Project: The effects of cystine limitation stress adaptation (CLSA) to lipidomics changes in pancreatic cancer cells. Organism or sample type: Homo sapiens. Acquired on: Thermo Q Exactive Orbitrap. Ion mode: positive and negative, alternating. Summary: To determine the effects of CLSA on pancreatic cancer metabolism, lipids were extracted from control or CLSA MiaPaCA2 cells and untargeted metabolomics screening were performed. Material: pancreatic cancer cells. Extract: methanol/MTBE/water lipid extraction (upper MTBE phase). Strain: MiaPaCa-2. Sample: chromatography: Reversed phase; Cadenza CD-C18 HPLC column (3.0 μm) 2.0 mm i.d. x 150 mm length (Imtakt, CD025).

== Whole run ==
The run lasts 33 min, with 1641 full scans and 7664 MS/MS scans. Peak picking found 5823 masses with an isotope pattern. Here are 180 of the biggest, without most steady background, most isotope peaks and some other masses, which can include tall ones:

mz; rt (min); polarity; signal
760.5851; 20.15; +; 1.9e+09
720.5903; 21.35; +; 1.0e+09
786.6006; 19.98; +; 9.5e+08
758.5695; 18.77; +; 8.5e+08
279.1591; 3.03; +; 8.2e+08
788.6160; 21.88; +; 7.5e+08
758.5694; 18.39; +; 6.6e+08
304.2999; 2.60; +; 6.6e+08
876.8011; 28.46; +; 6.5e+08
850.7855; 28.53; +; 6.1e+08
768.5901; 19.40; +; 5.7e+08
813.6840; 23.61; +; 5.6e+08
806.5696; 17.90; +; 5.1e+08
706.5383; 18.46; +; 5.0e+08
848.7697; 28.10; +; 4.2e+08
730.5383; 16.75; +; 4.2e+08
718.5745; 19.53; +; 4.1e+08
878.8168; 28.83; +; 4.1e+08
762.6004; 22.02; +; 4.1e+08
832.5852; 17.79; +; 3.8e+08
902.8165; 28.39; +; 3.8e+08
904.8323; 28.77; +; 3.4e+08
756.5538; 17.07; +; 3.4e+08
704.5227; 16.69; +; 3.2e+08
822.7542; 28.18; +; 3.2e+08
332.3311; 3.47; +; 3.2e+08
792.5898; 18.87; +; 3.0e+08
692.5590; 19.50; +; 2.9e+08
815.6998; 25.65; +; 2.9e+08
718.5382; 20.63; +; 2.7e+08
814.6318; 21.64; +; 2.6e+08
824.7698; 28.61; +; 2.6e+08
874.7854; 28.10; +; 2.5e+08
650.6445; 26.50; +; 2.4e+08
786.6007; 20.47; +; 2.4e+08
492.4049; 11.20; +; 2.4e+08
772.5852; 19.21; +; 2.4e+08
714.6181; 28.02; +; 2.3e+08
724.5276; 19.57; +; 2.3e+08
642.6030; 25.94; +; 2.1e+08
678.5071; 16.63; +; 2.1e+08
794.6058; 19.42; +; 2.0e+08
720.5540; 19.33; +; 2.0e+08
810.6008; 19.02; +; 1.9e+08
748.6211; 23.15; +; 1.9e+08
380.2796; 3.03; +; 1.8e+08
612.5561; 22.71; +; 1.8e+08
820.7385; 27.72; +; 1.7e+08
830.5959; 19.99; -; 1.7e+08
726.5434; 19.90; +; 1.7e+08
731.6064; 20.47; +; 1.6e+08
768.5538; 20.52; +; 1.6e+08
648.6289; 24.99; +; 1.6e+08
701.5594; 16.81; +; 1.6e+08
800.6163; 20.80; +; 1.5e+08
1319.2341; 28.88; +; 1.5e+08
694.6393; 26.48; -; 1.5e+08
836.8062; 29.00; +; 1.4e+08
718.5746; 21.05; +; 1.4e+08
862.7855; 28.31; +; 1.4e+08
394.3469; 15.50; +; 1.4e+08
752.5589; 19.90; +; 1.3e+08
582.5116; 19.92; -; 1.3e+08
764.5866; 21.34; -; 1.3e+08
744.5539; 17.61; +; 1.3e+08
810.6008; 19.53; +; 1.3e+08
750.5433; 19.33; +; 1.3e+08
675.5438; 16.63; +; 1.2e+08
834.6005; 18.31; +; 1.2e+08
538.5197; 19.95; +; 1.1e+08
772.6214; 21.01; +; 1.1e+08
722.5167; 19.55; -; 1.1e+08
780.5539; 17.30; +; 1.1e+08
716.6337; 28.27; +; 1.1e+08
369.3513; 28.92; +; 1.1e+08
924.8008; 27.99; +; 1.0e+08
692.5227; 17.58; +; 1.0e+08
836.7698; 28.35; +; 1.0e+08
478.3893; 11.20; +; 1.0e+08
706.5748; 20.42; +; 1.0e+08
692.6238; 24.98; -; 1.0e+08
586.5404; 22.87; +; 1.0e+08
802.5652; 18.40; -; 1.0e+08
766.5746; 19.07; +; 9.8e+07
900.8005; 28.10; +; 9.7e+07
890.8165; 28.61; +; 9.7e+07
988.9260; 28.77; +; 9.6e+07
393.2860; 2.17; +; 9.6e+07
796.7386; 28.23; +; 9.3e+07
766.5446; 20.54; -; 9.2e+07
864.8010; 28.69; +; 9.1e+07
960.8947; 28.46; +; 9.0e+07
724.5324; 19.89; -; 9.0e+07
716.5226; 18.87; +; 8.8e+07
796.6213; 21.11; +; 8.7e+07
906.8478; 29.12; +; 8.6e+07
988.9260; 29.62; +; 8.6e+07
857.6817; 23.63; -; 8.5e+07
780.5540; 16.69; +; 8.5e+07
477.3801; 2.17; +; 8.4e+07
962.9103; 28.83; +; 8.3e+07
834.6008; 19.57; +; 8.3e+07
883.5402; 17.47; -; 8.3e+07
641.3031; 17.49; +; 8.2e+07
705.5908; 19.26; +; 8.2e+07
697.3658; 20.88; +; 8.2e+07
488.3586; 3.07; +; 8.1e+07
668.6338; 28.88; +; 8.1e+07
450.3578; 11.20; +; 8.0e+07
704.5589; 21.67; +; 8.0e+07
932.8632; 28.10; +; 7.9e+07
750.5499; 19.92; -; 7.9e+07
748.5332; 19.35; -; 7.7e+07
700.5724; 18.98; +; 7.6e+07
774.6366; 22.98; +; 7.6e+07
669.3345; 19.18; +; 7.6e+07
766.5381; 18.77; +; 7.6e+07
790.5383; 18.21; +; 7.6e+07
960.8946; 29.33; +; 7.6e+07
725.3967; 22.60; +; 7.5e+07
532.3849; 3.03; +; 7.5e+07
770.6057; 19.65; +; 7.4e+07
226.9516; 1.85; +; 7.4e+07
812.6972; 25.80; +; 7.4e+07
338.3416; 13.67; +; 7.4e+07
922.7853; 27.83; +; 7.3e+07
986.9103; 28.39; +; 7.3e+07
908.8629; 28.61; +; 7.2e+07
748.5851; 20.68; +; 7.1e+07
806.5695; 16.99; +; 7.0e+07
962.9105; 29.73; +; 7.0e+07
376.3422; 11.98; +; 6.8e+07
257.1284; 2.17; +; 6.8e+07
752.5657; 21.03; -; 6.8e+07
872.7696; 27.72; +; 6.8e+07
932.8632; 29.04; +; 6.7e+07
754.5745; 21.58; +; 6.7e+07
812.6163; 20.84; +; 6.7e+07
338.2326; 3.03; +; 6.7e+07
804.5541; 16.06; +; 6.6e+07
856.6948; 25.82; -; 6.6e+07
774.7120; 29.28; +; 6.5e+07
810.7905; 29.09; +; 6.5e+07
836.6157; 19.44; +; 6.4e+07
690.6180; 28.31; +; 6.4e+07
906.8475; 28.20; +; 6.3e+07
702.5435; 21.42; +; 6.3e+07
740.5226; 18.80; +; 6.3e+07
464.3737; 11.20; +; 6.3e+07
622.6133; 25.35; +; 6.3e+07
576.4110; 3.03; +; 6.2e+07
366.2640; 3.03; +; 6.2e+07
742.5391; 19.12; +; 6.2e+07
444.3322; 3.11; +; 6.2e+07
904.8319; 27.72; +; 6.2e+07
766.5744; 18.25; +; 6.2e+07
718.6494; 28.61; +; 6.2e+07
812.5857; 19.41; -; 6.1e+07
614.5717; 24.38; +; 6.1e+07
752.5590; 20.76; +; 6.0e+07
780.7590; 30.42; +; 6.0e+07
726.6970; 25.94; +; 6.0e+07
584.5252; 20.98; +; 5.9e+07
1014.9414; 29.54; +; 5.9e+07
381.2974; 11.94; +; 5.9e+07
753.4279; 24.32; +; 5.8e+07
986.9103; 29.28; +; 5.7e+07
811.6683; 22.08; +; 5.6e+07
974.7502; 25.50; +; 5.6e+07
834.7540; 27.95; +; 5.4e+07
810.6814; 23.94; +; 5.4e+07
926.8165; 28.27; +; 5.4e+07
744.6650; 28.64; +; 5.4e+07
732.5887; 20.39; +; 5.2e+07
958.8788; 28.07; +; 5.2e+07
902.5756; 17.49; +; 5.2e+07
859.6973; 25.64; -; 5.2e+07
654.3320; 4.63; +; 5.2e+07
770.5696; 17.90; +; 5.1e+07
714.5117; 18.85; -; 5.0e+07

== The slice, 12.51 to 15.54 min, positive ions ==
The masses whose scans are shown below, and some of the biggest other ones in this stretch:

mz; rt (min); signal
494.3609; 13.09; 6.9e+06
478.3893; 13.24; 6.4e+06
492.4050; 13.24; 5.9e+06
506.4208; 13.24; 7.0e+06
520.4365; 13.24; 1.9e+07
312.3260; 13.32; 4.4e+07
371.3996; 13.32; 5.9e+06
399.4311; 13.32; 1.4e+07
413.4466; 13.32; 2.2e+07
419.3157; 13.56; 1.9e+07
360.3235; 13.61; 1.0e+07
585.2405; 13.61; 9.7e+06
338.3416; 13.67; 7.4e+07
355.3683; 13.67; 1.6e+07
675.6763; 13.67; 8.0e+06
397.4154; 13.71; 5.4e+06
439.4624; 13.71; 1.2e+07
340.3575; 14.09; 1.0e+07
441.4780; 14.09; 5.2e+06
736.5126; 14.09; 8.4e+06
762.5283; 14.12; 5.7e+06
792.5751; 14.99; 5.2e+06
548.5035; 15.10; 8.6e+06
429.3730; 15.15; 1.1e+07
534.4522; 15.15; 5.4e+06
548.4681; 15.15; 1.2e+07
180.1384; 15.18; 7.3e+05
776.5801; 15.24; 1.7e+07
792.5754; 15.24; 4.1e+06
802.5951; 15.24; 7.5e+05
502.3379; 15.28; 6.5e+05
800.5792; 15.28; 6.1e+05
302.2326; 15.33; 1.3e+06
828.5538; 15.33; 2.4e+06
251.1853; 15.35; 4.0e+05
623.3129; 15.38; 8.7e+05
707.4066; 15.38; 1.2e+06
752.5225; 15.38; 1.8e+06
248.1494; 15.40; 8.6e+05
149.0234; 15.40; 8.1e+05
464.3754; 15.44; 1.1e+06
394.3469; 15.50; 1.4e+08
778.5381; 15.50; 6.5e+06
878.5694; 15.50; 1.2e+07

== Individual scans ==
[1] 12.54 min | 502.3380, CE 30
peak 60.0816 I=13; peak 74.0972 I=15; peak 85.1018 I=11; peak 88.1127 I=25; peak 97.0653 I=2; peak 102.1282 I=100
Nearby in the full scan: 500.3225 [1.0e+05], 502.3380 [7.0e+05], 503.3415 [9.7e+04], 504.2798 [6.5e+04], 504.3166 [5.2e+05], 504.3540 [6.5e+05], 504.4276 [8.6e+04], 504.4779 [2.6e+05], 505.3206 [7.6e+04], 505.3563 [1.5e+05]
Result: Ranked ion formulas (unconfirmed): C26H48NO8+, score 0.88. If C26H48NO8+: assigned product ions: 102.1282 C6H16N+, 88.1127 C5H14N+, 85.1018 C6H13+, 74.0972 C4H12N+, 60.0816 C3H10N+.

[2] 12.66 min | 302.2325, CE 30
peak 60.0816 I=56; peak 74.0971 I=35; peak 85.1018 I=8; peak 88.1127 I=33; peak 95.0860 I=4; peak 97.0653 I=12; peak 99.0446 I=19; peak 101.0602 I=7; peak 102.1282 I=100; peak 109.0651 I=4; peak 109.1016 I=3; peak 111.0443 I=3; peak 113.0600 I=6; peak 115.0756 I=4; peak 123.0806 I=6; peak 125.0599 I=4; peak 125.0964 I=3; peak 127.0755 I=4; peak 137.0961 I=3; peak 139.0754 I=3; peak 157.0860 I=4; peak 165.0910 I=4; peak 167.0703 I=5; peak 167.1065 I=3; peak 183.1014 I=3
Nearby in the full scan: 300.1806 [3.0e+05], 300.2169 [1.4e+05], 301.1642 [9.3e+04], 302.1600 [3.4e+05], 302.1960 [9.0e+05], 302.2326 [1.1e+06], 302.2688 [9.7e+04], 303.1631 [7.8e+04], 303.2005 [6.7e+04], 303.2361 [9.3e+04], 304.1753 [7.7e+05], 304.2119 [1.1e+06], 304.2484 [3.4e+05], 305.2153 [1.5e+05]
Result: Ion formula probably C16H32NO4+. Estimated probability 0.78. The spectrum may be mixed.
Annotated peaks:
  165.0910 C10H13O2+
  157.0860 C8H13O3+
  127.0755 C7H11O2+
  125.0599 C7H9O2+
  123.0806 C8H11O+
  115.0756 C6H11O2+
  113.0600 C6H9O2+
  109.0651 C7H9O+
  101.0602 C5H9O2+
  99.0446 C5H7O2+
  97.0653 C6H9O+
  85.1018 C6H13+

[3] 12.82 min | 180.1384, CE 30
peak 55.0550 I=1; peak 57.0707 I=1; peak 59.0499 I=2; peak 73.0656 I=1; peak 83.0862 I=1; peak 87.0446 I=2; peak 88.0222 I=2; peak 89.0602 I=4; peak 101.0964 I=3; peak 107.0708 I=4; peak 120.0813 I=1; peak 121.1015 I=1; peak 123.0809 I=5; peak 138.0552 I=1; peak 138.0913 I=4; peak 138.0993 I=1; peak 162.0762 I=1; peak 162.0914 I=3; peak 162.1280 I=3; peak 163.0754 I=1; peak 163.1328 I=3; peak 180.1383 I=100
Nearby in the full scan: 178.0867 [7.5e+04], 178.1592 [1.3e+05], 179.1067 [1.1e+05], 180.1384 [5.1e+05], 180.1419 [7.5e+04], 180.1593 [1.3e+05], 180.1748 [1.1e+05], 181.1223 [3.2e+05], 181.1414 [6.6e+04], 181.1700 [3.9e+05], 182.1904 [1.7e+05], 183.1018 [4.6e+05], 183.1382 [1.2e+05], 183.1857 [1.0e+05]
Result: Ion formula probably C11H18NO+. Estimated probability 0.76.
Annotated peaks:
  180.1383 precursor
  162.1280 C11H16N+
  138.0913 C8H12NO+
  123.0809 C8H11O+
  121.1015 C9H13+
  120.0813 C8H10N+
  101.0964 C6H13O+
  83.0862 C6H11+
  73.0656 C4H9O+
  59.0499 C3H7O+
  57.0707 C4H9+
  55.0550 C4H7+

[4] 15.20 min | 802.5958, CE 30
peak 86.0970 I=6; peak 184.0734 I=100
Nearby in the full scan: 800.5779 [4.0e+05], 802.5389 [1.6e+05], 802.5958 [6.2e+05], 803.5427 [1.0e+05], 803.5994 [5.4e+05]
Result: Lipid PC 36:2;O (C44H84NO9P, [M+H]+); chains and positions are not fixed. Estimated probability 0.93.
Annotated peaks:
  184.0734 C5H15NO4P+
  86.0970 C5H12N+

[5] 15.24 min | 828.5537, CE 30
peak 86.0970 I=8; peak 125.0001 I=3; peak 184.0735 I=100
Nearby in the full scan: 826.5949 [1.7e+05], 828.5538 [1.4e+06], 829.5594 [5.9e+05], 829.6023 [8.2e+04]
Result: PC 40:9, C48H78NO8P, [M+H]+; phosphatidylcholine by its class-specific fragments.
Annotated peaks:
  184.0735 C5H15NO4P+
  86.0970 C5H12N+

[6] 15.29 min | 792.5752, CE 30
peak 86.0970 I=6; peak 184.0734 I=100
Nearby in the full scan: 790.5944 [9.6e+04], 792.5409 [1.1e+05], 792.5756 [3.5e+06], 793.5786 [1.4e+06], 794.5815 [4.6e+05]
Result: Lipid PC 34:1;O2 (C42H82NO10P, [M+H]+); chains and positions are not fixed. Estimated probability 0.93.
Annotated peaks:
  184.0734 C5H15NO4P+
  86.0970 C5H12N+

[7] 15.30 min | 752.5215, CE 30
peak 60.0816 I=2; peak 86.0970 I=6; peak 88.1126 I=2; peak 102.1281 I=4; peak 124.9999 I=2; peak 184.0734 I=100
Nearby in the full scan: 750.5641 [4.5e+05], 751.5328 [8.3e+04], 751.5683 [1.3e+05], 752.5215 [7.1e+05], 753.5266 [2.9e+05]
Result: [M+H]+ of PC 34:5, C42H74NO8P (rule-based lipid annotation).
Annotated peaks:
  184.0734 C5H15NO4P+
  102.1281 C6H16N+
  86.0970 C5H12N+

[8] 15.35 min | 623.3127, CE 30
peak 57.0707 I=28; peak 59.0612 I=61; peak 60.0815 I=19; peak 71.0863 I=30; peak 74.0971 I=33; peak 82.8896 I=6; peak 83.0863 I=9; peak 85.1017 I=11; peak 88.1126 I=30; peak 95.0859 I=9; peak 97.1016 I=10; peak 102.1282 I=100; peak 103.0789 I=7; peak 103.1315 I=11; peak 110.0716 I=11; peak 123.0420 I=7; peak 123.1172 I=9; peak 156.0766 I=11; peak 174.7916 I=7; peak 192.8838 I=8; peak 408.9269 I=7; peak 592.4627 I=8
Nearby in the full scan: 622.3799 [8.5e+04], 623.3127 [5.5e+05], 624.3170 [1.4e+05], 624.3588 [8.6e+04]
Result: Ranked ion formulas (unconfirmed): C26H47N4O13+, score 0.61. If C26H47N4O13+: fragment formulas: 156.0766 C6H10N3O2+, 123.1172 C9H15+, 110.0716 C5H8N3+, 102.1282 C6H16N+, 97.1016 C7H13+, 95.0859 C7H11+, 88.1126 C5H14N+, 85.1017 C6H13+, 83.0863 C6H11+, 74.0971 C4H12N+, 71.0863 C5H11+, 60.0815 C3H10N+, 59.0612 C2H7N2+, 57.0707 C4H9+.

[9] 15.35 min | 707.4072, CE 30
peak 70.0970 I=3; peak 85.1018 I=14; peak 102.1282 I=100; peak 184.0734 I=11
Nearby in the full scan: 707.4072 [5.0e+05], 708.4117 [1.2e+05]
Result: By mass alone: 102.1282 C6H16N+, 85.1018 C6H13+.

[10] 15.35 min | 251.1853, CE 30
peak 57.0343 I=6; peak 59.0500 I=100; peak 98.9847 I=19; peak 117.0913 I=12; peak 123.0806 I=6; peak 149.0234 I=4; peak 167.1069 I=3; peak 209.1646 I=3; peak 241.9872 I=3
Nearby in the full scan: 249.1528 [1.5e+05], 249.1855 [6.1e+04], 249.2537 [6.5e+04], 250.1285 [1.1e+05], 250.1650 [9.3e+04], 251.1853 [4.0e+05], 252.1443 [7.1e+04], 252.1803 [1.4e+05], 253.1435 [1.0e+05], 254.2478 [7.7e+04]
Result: [M+H]+ of C12H26O5; a weak lead is Tetrapropylene glycol, CC(O)COC(C)COC(C)COC(C)CO or something close to it. Estimated probability 0.51. Likely class: Organooxygen compounds.
Annotated peaks:
  123.0806 C8H11O+
  117.0913 C6H13O2+
  59.0500 C3H7O+
  57.0343 C3H5O+
Structure candidates for C12H26O5 [M+H]+, most likely first:
  Tetrapropylene glycol, CC(O)COC(C)COC(C)COC(C)CO, p=32%
  CC(O)COCC(C)OC(C)COCC(C)O, p=7%
  1-[2-[2-(2-hydroxypropoxy)propoxy]propoxy]propan-2-ol, CC(O)COCC(C)OCC(C)OCC(C)O, p=6%
  3-[3-[3-(3-hydroxypropoxy)propoxy]propoxy]propan-1-ol, OCCCOCCCOCCCOCCCO, p=4%
  something else, p=51%

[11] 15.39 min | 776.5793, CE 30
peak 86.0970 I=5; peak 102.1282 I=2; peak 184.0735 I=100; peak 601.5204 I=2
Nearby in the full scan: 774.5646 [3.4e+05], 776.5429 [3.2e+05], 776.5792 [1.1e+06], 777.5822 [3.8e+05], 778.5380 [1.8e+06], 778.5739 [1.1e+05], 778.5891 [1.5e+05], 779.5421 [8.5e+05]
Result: Composition C42H83NO9P+; not identified further. Estimated probability 0.97. Likely class: Glycerophospholipids.
Annotated peaks:
  184.0735 C5H15NO4P+
  86.0970 C5H12N+

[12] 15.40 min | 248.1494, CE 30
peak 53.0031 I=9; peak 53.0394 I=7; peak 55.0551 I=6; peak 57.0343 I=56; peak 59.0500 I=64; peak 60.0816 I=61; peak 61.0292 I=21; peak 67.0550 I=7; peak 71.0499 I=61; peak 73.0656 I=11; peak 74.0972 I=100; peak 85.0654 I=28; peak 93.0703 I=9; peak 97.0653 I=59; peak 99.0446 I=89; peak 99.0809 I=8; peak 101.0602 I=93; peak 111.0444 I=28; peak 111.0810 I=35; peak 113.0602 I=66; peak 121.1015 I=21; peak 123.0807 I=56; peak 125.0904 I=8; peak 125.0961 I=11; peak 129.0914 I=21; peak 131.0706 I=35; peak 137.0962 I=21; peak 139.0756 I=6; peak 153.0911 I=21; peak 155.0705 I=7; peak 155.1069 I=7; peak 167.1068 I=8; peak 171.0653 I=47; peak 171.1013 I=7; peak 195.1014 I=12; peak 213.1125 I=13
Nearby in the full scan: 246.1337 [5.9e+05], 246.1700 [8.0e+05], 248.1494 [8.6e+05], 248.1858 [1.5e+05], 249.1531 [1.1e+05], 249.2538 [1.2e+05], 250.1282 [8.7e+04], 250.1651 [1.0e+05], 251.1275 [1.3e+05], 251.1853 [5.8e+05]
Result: Ion formula probably C11H22NO5+. Estimated probability 0.87.
Annotated peaks:
  213.1125 C11H17O4+
  195.1014 C11H15O3+
  171.1013 C9H15O3+
  171.0653 C8H11O4+
  167.1068 C10H15O2+
  155.1069 C9H15O2+
  155.0705 C8H11O3+
  153.0911 C9H13O2+
  139.0756 C8H11O2+
  137.0962 C9H13O+
  131.0706 C6H11O3+
  129.0914 C7H13O2+
  125.0961 C8H13O+
  123.0807 C8H11O+
  121.1015 C9H13+
  113.0602 C6H9O2+
  111.0810 C7H11O+
  111.0444 C6H7O2+
  101.0602 C5H9O2+
  99.0809 C6H11O+
  99.0446 C5H7O2+
  97.0653 C6H9O+
  93.0703 C7H9+
  85.0654 C5H9O+
  73.0656 C4H9O+
  71.0499 C4H7O+
  67.0550 C5H7+
  61.0292 C2H5O2+
  59.0500 C3H7O+
  57.0343 C3H5O+
  55.0551 C4H7+
  53.0394 C4H5+
  53.0031 C3HO+

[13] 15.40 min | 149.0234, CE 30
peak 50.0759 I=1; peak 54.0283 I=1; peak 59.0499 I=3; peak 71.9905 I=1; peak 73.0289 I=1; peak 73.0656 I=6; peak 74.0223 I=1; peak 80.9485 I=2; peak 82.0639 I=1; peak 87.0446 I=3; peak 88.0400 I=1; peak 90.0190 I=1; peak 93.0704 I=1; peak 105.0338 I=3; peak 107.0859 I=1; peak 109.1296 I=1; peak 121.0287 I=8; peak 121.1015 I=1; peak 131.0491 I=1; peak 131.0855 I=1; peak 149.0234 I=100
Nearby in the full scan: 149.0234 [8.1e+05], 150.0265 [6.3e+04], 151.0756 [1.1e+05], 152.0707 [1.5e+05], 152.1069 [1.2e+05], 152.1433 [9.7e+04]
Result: Composition C8H5O3+; not identified further.

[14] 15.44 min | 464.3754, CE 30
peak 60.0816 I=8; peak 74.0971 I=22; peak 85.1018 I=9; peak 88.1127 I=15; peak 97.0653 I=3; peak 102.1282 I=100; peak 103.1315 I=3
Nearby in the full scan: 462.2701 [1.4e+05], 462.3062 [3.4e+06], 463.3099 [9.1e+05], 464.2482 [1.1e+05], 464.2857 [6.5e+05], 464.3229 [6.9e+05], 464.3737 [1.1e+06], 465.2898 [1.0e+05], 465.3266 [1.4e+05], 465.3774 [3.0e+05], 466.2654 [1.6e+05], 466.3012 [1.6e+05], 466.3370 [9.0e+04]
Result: Ranked ion formulas (unconfirmed): C28H50NO4+, score 0.51. If C28H50NO4+: peaks explained: 102.1282 C6H16N+, 88.1127 C5H14N+, 85.1018 C6H13+, 74.0971 C4H12N+, 60.0816 C3H10N+. The spectrum may be mixed.

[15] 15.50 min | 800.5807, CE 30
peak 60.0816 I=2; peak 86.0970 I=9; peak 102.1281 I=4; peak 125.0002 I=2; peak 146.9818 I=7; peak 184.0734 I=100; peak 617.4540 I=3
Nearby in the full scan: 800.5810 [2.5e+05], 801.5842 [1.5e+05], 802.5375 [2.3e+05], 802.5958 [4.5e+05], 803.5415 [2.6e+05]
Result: Ion formula probably C44H83NO9P+. Estimated probability 0.88. Likely class: Glycerophospholipids.
Annotated peaks:
  184.0734 C5H15NO4P+
  86.0970 C5H12N+

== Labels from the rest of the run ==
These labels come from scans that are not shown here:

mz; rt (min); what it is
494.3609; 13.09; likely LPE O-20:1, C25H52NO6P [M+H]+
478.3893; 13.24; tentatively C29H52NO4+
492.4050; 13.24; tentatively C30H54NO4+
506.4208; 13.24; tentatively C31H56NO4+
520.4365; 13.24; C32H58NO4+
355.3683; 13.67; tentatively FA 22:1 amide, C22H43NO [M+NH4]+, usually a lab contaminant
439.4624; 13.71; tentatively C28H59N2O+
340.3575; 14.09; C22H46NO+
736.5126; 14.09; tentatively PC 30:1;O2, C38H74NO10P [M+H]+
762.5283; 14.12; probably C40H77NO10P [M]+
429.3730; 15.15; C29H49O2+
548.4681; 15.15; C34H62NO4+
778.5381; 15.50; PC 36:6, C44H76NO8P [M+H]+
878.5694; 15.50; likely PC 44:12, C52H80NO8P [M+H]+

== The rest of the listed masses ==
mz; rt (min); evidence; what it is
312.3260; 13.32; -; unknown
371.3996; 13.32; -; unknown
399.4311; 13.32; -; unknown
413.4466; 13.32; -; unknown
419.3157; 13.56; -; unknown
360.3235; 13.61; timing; probably [M+Na]+ of the molecule that gives 355.3683 (tentatively FA 22:1 amide), usually a lab contaminant
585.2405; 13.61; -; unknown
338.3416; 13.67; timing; probably [M+H]+ of the molecule that gives 355.3683 (tentatively FA 22:1 amide), usually a lab contaminant
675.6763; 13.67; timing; probably [2M+H]+ of the molecule that gives 355.3683 (tentatively FA 22:1 amide), usually a lab contaminant
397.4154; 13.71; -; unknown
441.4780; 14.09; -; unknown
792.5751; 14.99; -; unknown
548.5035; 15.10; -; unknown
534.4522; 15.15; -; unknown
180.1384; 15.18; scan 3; tentatively C11H18NO+
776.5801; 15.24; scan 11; C42H83NO9P+
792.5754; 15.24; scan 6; PC 34:1;O2, C42H82NO10P [M+H]+
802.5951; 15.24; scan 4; PC 36:2;O, C44H84NO9P [M+H]+
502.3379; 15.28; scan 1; unknown
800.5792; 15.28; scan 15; tentatively C44H83NO9P+
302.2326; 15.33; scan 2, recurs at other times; tentatively C16H32NO4+ (the spectrum may be mixed) (perhaps background, or a peak's tail)
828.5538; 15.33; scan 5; PC 40:9, C48H78NO8P [M+H]+
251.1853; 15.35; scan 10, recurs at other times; tentatively Tetrapropylene glycol or an isomer, C12H26O5 [M+H]+, usually a lab contaminant (perhaps background, or a peak's tail)
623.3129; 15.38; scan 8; unknown
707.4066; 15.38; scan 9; unknown
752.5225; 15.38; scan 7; PC 34:5, C42H74NO8P [M+H]+
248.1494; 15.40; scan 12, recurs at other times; tentatively C11H22NO5+ (perhaps background, or a peak's tail)
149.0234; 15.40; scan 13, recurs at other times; probably C8H5O3+ (perhaps background, or a peak's tail)
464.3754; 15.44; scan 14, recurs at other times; unknown (perhaps background, or a peak's tail)
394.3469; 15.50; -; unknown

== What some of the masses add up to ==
- At 13.67 min, 4 masses probably come from one molecule, tentatively FA 22:1 amide (C22H43NO), usually a lab contaminant: 355.3683 [M+NH4]+, 338.3416 [M+H]+, 360.3235 [M+Na]+ and 675.6763 [2M+H]+.